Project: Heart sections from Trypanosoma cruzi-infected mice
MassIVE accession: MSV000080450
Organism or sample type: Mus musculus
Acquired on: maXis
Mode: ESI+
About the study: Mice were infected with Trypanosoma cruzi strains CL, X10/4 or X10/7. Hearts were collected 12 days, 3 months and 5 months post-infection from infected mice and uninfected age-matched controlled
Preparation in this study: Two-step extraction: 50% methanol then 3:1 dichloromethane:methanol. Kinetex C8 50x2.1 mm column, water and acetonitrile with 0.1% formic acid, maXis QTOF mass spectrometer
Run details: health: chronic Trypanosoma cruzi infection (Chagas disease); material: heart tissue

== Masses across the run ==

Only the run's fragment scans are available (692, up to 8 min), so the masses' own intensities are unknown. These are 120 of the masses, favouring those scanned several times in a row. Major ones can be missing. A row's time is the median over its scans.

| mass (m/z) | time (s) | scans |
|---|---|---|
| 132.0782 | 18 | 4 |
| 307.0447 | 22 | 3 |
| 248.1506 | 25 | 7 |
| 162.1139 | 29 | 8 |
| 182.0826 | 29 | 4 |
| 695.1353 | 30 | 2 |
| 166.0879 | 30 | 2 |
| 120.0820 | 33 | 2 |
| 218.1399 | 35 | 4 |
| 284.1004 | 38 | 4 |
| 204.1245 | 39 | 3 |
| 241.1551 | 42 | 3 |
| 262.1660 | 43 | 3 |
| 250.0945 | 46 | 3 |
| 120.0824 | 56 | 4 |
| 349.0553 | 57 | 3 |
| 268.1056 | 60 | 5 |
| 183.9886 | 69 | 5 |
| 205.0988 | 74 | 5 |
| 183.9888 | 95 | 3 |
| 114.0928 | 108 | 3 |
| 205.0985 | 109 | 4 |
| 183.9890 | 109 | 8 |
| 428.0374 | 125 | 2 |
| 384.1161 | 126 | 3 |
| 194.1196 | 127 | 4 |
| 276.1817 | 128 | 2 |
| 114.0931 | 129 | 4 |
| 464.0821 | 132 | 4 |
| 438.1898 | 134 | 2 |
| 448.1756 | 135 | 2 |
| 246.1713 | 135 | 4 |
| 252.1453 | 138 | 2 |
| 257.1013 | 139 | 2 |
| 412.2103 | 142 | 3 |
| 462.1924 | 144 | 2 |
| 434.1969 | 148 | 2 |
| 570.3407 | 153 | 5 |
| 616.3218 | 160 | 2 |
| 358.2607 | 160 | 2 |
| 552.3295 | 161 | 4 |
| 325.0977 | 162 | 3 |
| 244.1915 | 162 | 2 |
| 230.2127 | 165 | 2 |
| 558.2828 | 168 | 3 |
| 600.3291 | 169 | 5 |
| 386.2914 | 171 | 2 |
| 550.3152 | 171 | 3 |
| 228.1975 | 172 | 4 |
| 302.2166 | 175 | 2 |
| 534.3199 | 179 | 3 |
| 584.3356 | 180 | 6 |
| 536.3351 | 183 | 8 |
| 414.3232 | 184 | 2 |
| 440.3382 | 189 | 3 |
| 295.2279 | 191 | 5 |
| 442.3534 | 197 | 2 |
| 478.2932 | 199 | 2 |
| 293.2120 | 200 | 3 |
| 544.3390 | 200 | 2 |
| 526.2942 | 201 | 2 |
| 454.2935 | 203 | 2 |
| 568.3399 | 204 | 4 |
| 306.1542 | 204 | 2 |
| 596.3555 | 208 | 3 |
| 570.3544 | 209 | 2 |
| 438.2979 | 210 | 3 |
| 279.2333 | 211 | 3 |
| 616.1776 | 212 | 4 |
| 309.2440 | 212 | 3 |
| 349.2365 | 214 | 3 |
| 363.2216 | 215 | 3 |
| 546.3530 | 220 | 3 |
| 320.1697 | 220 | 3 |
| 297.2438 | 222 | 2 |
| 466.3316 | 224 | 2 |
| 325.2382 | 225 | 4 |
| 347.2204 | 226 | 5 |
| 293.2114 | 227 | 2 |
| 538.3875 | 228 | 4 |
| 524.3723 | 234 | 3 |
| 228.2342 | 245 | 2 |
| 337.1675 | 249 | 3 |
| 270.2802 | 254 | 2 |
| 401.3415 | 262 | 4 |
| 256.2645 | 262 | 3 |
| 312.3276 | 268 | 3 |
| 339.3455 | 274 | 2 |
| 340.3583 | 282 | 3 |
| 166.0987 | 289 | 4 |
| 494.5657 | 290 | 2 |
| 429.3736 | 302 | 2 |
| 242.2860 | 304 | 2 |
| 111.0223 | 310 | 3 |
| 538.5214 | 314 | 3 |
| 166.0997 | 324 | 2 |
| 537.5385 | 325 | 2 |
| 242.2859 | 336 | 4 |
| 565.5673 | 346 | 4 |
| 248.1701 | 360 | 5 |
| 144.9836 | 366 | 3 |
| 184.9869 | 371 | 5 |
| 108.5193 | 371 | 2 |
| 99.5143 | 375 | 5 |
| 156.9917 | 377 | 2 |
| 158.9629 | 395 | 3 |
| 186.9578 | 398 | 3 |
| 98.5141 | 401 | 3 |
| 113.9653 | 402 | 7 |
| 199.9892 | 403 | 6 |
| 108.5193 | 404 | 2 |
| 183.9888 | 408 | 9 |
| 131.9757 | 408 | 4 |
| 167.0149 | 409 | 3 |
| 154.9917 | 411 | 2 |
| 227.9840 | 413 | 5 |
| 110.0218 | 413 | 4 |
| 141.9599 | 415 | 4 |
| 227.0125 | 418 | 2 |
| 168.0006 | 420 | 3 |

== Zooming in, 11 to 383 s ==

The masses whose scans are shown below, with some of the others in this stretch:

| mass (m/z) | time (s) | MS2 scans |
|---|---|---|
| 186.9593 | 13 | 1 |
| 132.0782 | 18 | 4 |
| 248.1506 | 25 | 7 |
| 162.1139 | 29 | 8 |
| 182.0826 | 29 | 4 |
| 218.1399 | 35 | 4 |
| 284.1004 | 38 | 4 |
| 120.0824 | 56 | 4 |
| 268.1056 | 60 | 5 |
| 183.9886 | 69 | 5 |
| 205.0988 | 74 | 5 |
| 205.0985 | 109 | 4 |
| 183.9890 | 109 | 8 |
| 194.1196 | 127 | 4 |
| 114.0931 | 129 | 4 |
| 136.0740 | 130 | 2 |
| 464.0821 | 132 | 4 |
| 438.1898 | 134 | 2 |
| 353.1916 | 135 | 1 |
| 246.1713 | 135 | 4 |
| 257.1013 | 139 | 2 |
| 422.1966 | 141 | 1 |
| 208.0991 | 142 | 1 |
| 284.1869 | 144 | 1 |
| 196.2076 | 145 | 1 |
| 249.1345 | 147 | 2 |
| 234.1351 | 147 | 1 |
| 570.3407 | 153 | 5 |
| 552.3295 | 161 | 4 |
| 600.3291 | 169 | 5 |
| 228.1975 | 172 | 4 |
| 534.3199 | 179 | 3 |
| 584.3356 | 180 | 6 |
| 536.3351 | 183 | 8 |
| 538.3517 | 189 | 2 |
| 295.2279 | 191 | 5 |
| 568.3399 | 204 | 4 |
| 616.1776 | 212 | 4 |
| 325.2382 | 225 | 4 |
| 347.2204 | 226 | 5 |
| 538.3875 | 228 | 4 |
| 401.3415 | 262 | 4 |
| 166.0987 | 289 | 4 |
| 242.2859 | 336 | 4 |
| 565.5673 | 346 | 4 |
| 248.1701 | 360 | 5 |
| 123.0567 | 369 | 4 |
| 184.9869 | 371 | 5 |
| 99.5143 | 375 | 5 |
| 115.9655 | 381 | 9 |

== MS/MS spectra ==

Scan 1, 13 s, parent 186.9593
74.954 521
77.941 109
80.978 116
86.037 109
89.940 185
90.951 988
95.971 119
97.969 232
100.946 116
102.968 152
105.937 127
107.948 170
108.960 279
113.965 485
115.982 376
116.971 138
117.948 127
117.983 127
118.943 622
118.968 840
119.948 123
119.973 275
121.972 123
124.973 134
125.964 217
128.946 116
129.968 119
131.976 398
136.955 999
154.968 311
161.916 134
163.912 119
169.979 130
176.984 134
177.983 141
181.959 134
Reads as inorganic or metal-containing ion. This scan alone may not settle the call. (p = 0.78)

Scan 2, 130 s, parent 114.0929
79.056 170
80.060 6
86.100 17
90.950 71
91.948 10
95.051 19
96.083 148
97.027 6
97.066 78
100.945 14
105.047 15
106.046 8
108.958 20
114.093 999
Neutral losses: H2O to 96.083, H2O + NH3 to 79.056. By mass alone: 96.083 C6H10N+. No formula scored well. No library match.

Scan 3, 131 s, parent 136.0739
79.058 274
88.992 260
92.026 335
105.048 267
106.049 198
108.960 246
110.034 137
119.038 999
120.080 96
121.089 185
The ion is C6H11NNaO+. This ion alone may not settle the call. Some main peaks are unassigned, so the spectrum may be mixed.

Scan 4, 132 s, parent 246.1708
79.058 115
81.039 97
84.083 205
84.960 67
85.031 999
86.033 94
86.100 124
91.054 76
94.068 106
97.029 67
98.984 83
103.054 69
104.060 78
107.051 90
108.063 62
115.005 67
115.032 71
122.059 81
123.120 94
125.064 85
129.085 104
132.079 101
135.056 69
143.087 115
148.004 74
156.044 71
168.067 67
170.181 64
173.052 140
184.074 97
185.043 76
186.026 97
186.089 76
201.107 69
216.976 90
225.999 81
The ion is C12H24NO4+. This scan alone may not settle the call. Some main peaks are unassigned, so the spectrum may be mixed.

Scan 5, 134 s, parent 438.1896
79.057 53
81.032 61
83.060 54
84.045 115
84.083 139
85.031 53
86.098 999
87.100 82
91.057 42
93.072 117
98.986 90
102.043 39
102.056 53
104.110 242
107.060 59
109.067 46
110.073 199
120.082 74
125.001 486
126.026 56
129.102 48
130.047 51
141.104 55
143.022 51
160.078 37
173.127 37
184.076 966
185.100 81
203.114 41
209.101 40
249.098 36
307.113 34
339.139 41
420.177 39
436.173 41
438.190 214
Tentatively the lipid LPC 10:3;O2 (C18H32NO9P, [M+H]+). (p = 0.57).
Annotated peaks:
79.057 C6H7+
84.045 C4H6NO+
84.083 C5H10N+
86.098 C5H12N+
93.072 C7H9+
98.986 H4O4P+
102.056 C4H8NO2+
104.110 C5H14NO+
109.067 C7H9O+
120.082 C8H10N+
125.001 C2H6O4P+
184.076 C5H15NO4P+
339.139 C17H24O5P+
438.190 C18H33NO9P+ (precursor)

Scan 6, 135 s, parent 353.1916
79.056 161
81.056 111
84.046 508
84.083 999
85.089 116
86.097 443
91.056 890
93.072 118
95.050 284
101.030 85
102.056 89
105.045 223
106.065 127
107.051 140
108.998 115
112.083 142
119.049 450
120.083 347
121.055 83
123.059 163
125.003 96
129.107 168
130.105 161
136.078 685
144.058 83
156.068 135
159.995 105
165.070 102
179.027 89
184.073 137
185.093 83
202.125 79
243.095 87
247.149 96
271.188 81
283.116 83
By mass alone: 120.083 C8H10N+, 102.056 C4H8NO2+, 93.072 C7H9+, 91.056 C7H7+, 86.097 C5H12N+, 84.083 C5H10N+, 84.046 C4H6NO+, 79.056 C6H7+. Commonly read as 120.083 (phenylalanine immonium), 91.056 (benzyl or tropylium), 84.083 (lysine or pipecolate immonium), though other structures fit. Tentative formulas, best first: C14H29N2O8+, score 0.21. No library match.

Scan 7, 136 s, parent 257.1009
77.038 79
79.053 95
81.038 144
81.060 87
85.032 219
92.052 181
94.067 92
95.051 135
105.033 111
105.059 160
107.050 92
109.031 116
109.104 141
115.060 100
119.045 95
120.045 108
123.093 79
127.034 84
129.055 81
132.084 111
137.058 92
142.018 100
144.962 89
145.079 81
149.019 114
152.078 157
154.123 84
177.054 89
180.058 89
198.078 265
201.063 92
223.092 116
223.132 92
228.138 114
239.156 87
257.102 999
Tentative composition C10H18NaO6+. This ion alone may not settle the call.

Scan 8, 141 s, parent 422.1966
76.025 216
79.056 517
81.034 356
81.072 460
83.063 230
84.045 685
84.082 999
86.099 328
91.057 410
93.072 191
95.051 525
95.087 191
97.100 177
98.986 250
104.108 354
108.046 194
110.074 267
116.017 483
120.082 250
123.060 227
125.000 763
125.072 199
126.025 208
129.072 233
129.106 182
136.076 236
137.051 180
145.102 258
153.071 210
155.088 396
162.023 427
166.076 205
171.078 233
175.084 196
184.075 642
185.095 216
By mass alone: 155.088 C12H11+, 129.072 C10H9+, 104.108 C5H14NO+, 95.087 C7H11+, 93.072 C7H9+, 86.099 C5H12N+, 84.082 C5H10N+, 81.072 C6H9+, 79.056 C6H7+. Commonly read as 104.108 (choline), 84.082 (lysine or pipecolate immonium), though other structures fit. Tentative formulas, best first: C17H32N3O7S+, score 0.10. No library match.

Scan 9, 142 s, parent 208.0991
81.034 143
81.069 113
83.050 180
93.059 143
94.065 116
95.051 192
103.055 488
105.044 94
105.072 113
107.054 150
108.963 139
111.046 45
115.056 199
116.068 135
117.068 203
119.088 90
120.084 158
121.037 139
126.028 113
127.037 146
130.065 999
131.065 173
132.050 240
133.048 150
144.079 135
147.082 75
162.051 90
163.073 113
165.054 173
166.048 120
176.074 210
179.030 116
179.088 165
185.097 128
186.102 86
Neutral losses: CH4O to 176.074. By mass alone: 115.056 C9H7+, 105.072 C8H9+. Tentative formulas, best first: C8H18NO3S+, score 0.11. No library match.

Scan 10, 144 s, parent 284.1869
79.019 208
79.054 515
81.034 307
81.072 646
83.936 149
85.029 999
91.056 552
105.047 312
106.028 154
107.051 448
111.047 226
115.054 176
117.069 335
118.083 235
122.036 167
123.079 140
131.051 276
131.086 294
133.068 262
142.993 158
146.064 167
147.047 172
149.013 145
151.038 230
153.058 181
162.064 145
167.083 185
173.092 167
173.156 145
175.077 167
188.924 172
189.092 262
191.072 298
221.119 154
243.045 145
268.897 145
Tentative composition C15H26NO4+. (p = 0.68).
Annotated peaks:
79.019 C5H3O+
79.054 C6H7+
81.034 C5H5O+
81.072 C6H9+
85.029 C4H5O2+
91.056 C7H7+
107.051 C7H7O+
115.054 C9H7+
131.051 C9H7O+
131.086 C10H11+
153.058 C8H9O3+
173.156 C10H21O2+
189.092 C12H13O2+
221.119 C13H17O3+

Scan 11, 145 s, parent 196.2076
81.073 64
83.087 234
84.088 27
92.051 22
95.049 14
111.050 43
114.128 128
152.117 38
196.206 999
[M+H]+ of C13H25N; best candidate, uncertain: N,N-Dicyclohexylmethylamine, CN(C1CCCCC1)C1CCCCC1. (p = 0.65).
Annotated peaks:
83.087 C6H11+
114.128 C7H16N+ (C6H10 lost)
196.206 C13H26N+ (precursor)
Candidates for C13H25N [M+H]+, with the chance of each:
N,N-Dicyclohexylmethylamine, CN(C1CCCCC1)C1CCCCC1 65%
other 35%

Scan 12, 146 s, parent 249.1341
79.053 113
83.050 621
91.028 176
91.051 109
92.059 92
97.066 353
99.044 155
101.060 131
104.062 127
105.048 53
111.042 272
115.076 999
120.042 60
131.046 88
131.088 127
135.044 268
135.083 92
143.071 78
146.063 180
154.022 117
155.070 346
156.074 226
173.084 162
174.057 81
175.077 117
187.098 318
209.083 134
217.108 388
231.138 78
Tentative composition C11H21O6+. This scan alone may not settle the call. (p = 0.76).
Annotated peaks:
83.050 C5H7O+
97.066 C6H9O+
99.044 C5H7O2+
101.060 C5H9O2+
115.076 C6H11O2+
131.088 C10H11+
135.044 C8H7O2+
135.083 C9H11O+
143.071 C7H11O3+
173.084 C8H13O4+ (C3H8O2 lost)
187.098 C9H15O4+ (C2H6O2 lost)
217.108 C10H17O5+ (CH4O lost)
Candidates for C11H20O6 [M+H]+, with the chance of each:
6-O-[2-(2-hydroxyethoxy)ethyl] 1-O-methyl hexanedioate, COC(=O)CCCCC(=O)OCCOCCO (in silico) 7%
CCOC1(C)OC2C(C)OC(OC)C(O)C2O1 4%
other 89%

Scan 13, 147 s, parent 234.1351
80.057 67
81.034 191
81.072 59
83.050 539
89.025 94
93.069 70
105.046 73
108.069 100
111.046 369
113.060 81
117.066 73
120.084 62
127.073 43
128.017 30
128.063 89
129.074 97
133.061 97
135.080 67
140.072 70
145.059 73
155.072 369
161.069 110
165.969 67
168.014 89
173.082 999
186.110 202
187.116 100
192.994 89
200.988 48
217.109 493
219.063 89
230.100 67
Tentative composition C10H20NO5+. (p = 0.75).
Annotated peaks:
81.034 C5H5O+
81.072 C6H9+
83.050 C5H7O+
89.025 C3H5O3+
93.069 C7H9+
111.046 C6H7O2+
113.060 C6H9O2+
120.084 C8H10N+
140.072 C7H10NO2+
155.072 C8H11O3+
173.082 C8H13O4+ (C2H7NO lost)
217.109 C10H17O5+ (NH3 lost)

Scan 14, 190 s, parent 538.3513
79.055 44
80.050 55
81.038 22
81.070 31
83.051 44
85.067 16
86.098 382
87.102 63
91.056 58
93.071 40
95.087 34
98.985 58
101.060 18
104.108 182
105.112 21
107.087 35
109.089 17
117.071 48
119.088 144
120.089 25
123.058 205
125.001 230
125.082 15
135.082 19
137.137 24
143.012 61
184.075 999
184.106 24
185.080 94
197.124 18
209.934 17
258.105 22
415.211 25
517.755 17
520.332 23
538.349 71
Ion C26H53NO8P+, likely [M+H]+ of C26H52NO8P; structure open. (p = 0.95).
Annotated peaks:
79.055 C6H7+
80.050 C5H6N+
83.051 C5H7O+
86.098 C5H12N+
91.056 C7H7+
93.071 C7H9+
98.985 H4O4P+
104.108 C5H14NO+
117.071 C9H9+
119.088 C9H11+
125.001 C2H6O4P+
143.012 C2H8O5P+
184.075 C5H15NO4P+

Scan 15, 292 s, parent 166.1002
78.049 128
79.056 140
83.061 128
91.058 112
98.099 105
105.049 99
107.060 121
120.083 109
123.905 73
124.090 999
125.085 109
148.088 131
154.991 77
By mass alone: 98.099 C6H12N+, 83.061 C4H7N2+, 79.056 C6H7+. No formula scored well. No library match.

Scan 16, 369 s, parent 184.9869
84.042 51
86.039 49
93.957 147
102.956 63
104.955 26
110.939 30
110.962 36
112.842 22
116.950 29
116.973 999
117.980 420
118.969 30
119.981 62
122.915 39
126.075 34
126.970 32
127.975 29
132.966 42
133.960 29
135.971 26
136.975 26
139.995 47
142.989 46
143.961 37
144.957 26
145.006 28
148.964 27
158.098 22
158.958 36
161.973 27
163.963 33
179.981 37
Reads as inorganic or metal-containing ion. This scan alone may not settle the call. (p = 0.78)

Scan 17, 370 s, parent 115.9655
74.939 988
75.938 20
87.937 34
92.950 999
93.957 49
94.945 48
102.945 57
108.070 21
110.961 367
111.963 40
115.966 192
Reads as inorganic or metal-containing ion. (p = 0.80)

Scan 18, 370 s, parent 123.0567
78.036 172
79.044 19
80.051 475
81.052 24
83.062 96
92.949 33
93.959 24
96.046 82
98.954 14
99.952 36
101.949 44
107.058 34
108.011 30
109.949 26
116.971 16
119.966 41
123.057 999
Likely Nicotinamide, NC(=O)c1cccnc1 (C6H6N2O, [M+H]+). This scan alone may not settle the call. (p = 0.80).
Annotated peaks:
78.036 C5H4N+ (CH3NO lost)
80.051 C5H6N+ (HNCO lost)
96.046 C5H6NO+ (HCN lost)
123.057 C6H7N2O+ (precursor)
Candidates for C6H6N2O [M+H]+, with the chance of each:
Nicotinamide, NC(=O)c1cccnc1 80%
Isonicotinamide, NC(=O)c1ccncc1 5%
other 15%

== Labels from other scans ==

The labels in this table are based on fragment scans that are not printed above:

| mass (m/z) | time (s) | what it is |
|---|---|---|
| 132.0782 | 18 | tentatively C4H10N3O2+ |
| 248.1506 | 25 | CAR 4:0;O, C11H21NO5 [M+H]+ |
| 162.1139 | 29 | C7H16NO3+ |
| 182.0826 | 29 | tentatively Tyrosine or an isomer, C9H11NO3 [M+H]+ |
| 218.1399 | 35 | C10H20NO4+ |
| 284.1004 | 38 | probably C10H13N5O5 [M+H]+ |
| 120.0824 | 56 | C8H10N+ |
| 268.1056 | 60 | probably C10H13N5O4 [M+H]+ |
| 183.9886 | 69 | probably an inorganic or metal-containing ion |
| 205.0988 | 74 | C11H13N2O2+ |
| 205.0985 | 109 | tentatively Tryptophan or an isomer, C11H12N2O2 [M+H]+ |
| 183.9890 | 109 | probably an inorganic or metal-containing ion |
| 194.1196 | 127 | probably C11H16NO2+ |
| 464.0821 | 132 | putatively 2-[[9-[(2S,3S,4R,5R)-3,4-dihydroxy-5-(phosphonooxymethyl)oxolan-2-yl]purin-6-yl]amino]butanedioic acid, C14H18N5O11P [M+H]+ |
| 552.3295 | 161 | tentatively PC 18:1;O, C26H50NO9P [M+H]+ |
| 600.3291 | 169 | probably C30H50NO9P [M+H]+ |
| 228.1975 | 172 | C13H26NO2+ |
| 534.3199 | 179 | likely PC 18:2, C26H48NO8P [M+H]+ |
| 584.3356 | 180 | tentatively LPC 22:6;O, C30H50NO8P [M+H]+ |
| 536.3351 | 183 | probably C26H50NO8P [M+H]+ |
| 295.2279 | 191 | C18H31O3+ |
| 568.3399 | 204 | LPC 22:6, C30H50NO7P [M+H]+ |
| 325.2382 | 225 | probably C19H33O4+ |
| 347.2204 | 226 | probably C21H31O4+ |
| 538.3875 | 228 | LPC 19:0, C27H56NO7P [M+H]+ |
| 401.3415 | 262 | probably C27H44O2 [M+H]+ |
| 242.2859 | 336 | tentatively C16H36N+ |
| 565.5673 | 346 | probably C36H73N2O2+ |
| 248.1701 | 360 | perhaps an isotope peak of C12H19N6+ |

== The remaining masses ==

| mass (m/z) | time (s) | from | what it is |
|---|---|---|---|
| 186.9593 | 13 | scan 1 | probably an inorganic or metal-containing ion |
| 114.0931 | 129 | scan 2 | unlabelled |
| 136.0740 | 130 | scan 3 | probably C6H11NNaO+ (the spectrum may be mixed) |
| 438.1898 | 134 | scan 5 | tentatively LPC 10:3;O2, C18H32NO9P [M+H]+ |
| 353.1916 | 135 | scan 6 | unlabelled |
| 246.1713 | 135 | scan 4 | probably C12H24NO4+ (the spectrum may be mixed) |
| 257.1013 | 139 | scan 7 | tentatively C10H18NaO6+ |
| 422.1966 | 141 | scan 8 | unlabelled |
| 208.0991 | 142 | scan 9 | unlabelled |
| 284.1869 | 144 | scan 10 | tentatively C15H26NO4+ |
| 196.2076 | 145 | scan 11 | tentatively N,N-Dicyclohexylmethylamine, C13H25N [M+H]+, usually a lab contaminant |
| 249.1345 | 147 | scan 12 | tentatively C11H21O6+ |
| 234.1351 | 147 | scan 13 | tentatively C10H20NO5+ |
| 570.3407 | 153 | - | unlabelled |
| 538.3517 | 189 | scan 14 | probably C26H52NO8P [M+H]+ |
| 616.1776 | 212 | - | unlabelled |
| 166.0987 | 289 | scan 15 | unlabelled |
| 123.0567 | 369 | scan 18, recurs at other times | likely Nicotinamide, C6H6N2O [M+H]+ (perhaps background, or a peak's tail) |
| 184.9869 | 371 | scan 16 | probably an inorganic or metal-containing ion |
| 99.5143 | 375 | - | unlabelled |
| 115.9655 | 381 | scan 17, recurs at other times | probably an inorganic or metal-containing ion (perhaps background, or a peak's tail) |